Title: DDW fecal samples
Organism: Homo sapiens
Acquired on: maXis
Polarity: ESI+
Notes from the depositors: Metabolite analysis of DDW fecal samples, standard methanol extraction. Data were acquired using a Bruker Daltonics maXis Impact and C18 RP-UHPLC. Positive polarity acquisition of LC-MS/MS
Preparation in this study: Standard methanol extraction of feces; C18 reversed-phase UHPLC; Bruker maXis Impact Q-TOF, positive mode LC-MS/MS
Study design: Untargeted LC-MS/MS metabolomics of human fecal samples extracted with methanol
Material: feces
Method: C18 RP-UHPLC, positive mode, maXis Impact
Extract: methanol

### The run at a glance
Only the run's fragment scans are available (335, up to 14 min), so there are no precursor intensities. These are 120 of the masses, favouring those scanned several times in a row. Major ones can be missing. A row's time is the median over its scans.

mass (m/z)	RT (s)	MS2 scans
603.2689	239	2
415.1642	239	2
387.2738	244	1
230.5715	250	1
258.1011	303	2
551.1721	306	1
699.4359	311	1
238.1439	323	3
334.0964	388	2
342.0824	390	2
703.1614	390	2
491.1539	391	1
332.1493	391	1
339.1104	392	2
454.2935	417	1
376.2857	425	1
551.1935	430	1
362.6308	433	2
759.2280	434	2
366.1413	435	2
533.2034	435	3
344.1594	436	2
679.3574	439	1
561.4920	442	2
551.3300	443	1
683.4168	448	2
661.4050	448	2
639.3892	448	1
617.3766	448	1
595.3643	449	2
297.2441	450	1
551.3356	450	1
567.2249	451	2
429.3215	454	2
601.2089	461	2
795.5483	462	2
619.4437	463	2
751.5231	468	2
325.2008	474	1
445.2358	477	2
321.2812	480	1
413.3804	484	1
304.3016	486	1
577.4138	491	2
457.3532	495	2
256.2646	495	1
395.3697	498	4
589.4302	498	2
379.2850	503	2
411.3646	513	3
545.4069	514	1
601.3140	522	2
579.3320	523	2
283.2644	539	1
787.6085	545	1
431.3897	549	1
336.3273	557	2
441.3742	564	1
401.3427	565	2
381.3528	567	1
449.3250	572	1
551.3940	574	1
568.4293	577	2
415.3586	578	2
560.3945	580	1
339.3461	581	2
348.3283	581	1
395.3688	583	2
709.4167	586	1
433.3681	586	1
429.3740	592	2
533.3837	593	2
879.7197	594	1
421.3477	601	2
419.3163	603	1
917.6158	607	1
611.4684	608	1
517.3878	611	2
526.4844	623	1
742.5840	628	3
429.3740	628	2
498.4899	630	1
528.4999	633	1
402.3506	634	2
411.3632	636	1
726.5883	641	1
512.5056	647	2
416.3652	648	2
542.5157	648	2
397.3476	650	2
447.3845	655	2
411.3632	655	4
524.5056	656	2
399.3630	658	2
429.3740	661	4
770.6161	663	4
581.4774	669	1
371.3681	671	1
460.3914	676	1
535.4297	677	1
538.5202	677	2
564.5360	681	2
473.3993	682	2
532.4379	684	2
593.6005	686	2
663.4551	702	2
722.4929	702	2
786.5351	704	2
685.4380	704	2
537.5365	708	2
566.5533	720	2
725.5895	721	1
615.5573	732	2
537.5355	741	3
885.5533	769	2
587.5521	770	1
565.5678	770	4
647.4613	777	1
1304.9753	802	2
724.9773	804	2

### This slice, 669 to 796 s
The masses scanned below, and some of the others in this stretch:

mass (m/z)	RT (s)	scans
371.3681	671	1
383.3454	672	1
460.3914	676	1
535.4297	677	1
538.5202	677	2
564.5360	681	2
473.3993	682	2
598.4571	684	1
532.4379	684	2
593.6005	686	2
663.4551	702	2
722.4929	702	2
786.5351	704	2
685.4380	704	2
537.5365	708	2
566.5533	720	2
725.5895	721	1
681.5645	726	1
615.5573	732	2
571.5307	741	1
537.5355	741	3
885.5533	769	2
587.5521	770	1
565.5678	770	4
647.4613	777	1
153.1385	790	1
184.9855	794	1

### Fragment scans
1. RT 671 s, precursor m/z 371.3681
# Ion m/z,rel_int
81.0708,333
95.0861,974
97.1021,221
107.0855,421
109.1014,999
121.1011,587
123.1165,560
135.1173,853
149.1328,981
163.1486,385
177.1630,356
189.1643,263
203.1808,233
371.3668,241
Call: Ion formula C27H47+; adduct and structure open. Estimated probability 1.00. Likely class: Steroids and steroid derivatives.

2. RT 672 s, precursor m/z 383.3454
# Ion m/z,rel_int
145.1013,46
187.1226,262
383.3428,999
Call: Best ion formula, uncertain: C26H43N2+. A better scan would help confirm this. Estimated probability 0.68.

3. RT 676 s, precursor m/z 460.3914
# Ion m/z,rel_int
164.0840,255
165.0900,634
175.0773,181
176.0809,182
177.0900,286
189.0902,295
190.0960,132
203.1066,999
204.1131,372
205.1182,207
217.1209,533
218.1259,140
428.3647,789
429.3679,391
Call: Formula candidates: C28H50N3O2+, score 0.25. Precursor loses CH4O to 428.3647.

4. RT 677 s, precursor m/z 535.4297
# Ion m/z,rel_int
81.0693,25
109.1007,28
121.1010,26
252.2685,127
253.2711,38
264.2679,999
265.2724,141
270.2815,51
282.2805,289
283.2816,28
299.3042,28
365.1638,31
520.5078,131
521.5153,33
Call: Formula candidates: C32H59N2O2S+, score 0.09.

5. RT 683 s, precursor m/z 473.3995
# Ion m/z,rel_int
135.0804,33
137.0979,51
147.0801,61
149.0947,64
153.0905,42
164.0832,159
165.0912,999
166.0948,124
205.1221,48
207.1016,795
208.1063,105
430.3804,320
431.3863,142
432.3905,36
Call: Level 3: C31H52O3 | [M+H]+ | alpha-TOCHOPHERYL ACETATE or isomer | CC1(CCCC(C)CCCC(C)CCCC(C)C)CCc2c(C)c(OC(C)=O)c(C)c(C)c2O1 The spectrum does not place double bonds or branches. (Lipids and lipid-like molecules / Prenol lipids)

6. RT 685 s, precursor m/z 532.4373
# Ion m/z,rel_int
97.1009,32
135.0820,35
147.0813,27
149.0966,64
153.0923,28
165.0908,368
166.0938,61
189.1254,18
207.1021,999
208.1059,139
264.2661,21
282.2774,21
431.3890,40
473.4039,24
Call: C33H58NO4+; most likely C33H54O4 as [M+NH4]+. No structure assigned. Estimated probability 0.94.
Candidates for C33H54O4 [M+NH4]+, with the chance of each:
- 0.11 C=C(CCCC(C)CCCC(C)CCCC(C)C)CCc1c(C)c(OC(C)=O)c(C)c(C)c1OC(C)=O (in silico)
- 0.06 CCCCCCCCCCCCCCCCC(C)=CCc1c(C)c(OC(C)=O)c(C)c(C)c1OC(C)=O
- 0.83 none of these

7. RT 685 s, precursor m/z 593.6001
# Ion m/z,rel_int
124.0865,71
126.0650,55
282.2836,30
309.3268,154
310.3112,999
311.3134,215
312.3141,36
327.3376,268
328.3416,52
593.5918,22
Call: Likely CCCCCCCCCCCCCCCCCC(=O)NCCNC(=O)CCCCCCCCCCCCCCCCC or a close isomer (C38H76N2O2, [M+H]+). Estimated probability 0.75. Likely class: Fatty Acyls.

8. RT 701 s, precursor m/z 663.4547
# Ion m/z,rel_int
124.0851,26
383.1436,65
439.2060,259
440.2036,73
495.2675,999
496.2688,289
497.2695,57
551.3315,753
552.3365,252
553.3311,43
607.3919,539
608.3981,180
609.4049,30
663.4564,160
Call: Putatively Tris(2,4-di-tert-butylphenyl)phosphate (C42H63O4P, [M+H]+): CC(C)(C)c1ccc(OP(=O)(Oc2ccc(C(C)(C)C)cc2C(C)(C)C)Oc2ccc(C(C)(C)C)cc2C(C)(C)C)c(C(C)(C)C)c1. Belongs to Organic acids and derivatives > Organic phosphoric acids and derivatives.

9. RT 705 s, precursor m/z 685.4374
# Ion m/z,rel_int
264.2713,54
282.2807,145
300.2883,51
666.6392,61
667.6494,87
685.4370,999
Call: Elutes with scan 8, and the two masses fit one molecule, C42H63O4P, as [M+H]+ there and [M+Na]+ here. The ion is then C42H63NaO4P+.

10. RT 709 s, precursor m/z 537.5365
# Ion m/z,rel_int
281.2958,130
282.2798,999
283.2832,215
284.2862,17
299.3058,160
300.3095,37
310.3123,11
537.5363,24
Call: [M+H]+ of C34H68N2O2; a weak lead is N-[2-(hexadecanoylamino)ethyl]hexadecanamide, CCCCCCCCCCCCCCCC(=O)NCCNC(=O)CCCCCCCCCCCCCCC or something close to it. Estimated probability 0.68. Likely class: Fatty Acyls.

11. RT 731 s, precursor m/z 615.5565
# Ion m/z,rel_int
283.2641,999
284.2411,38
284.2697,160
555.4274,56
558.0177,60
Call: Likely CCCCCCCCCCCCCCCC(=O)OCCOCCOCCOCCOCCCCCCCCCCCCC or a close isomer (C37H74O6, [M+H]+). Estimated probability 0.72.

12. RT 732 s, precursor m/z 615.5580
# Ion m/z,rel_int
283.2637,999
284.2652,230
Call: Likely CCCCCCCCCCCCCCCC(=O)OCCOCCOCCOCCOCCCCCCCCCCCCC or a close isomer (C37H74O6, [M+H]+). Estimated probability 0.72.

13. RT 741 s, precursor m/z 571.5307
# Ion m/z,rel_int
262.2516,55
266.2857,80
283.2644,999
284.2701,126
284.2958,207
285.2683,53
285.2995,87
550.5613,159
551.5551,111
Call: [M+H]+ of C35H70O5; a weak lead is 2-[2-(2-tridecoxyethoxy)ethoxy]ethyl hexadecanoate, CCCCCCCCCCCCCCCC(=O)OCCOCCOCCOCCCCCCCCCCCCC or something close to it. Estimated probability 0.70.

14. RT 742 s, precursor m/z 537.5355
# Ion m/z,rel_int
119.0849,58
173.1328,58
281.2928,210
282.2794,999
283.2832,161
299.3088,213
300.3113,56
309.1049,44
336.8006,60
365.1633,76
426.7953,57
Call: [M+H]+ of C34H68N2O2; a weak lead is N-[2-(hexadecanoylamino)ethyl]hexadecanamide, CCCCCCCCCCCCCCCC(=O)NCCNC(=O)CCCCCCCCCCCCCCC or something close to it. A better scan would help confirm this. Estimated probability 0.70.

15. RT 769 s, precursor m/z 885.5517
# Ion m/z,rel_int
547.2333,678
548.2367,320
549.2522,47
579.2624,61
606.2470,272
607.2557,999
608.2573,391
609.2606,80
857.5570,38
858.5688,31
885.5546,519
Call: C55H73N4O6+; most likely C55H72N4O6 as [M+H]+. No structure assigned. Estimated probability 0.90. Likely class: Tetrapyrroles and derivatives.

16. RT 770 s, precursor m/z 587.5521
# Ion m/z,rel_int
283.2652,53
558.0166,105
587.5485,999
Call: Ion formula C36H72N2NaO2+; adduct and structure open. Another ion of the same compound would help confirm this.

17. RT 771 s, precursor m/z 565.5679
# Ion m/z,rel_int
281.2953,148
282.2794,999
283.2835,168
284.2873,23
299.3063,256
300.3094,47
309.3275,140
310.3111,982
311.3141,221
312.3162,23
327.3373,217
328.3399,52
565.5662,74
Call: Likely N-[2-(hexadecanoylamino)ethyl]octadecanamide, CCCCCCCCCCCCCCCCCC(=O)NCCNC(=O)CCCCCCCCCCCCCCC or a close isomer (C36H72N2O2, [M+H]+). Estimated probability 0.73. Likely class: Fatty Acyls.

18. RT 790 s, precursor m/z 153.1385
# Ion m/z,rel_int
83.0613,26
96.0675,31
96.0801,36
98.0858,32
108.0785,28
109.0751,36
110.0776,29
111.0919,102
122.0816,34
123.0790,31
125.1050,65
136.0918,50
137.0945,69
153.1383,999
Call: Ion formula C9H17N2+; adduct and structure open.

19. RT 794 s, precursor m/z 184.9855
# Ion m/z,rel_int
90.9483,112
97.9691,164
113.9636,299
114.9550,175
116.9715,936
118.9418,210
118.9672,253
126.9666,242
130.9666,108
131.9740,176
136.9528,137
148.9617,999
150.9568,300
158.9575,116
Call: Likely inorganic or metal-containing ion. Estimated probability 0.80.

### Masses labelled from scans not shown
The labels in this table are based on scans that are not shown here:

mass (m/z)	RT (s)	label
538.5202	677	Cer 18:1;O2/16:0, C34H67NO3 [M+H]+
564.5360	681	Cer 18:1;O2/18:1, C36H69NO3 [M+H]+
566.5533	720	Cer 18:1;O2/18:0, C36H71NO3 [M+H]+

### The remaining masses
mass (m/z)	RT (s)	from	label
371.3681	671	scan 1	C27H47+
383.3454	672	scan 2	tentatively C26H43N2+
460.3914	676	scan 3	no label
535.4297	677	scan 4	no label
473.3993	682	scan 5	tentatively alpha-TOCHOPHERYL ACETATE or an isomer, C31H52O3 [M+H]+
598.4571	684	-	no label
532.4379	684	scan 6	probably C33H54O4 [M+NH4]+
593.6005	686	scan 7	likely CCCCCCCCCCCCCCCCCC(=O)NCCNC(=O)CCCCCCCCCCCCCCCCC or an isomer, C38H76N2O2 [M+H]+, usually a lab contaminant
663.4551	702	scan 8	putatively Tris(2,4-di-tert-butylphenyl)phosphate, C42H63O4P [M+H]+, usually a lab contaminant
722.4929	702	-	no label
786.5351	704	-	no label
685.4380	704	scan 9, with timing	probably [M+Na]+ of the molecule that gives 663.4551 (putatively Tris(2,4-di-tert-butylphenyl)phosphate), usually a lab contaminant
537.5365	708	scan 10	tentatively N-[2-(hexadecanoylamino)ethyl]hexadecanamide or an isomer, C34H68N2O2 [M+H]+, usually a lab contaminant
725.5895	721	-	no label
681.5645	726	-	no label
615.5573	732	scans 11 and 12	likely CCCCCCCCCCCCCCCC(=O)OCCOCCOCCOCCOCCCCCCCCCCCCC or an isomer, C37H74O6 [M+H]+, usually a lab contaminant
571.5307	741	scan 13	tentatively 2-[2-(2-tridecoxyethoxy)ethoxy]ethyl hexadecanoate or an isomer, C35H70O5 [M+H]+, usually a lab contaminant
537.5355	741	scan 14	tentatively N-[2-(hexadecanoylamino)ethyl]hexadecanamide or an isomer, C34H68N2O2 [M+H]+, usually a lab contaminant
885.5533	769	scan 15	probably C55H72N4O6 [M+H]+
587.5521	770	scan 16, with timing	probably [M+Na]+ of the molecule that gives 565.5678 (likely N-[2-(hexadecanoylamino)ethyl]octadecanamide or an isomer), usually a lab contaminant
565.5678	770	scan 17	likely N-[2-(hexadecanoylamino)ethyl]octadecanamide or an isomer, C36H72N2O2 [M+H]+, usually a lab contaminant
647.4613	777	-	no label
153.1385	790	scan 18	probably C9H17N2+
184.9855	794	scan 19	probably an inorganic or metal-containing ion

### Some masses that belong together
- At 702 s, 2 masses probably come from one molecule, putatively Tris(2,4-di-tert-butylphenyl)phosphate (C42H63O4P), usually a lab contaminant: 663.4551 [M+H]+ and 685.4380 [M+Na]+.
- At 770 s, 2 masses probably come from one molecule, likely N-[2-(hexadecanoylamino)ethyl]octadecanamide or an isomer (C36H72N2O2), usually a lab contaminant: 565.5678 [M+H]+ and 587.5521 [M+Na]+.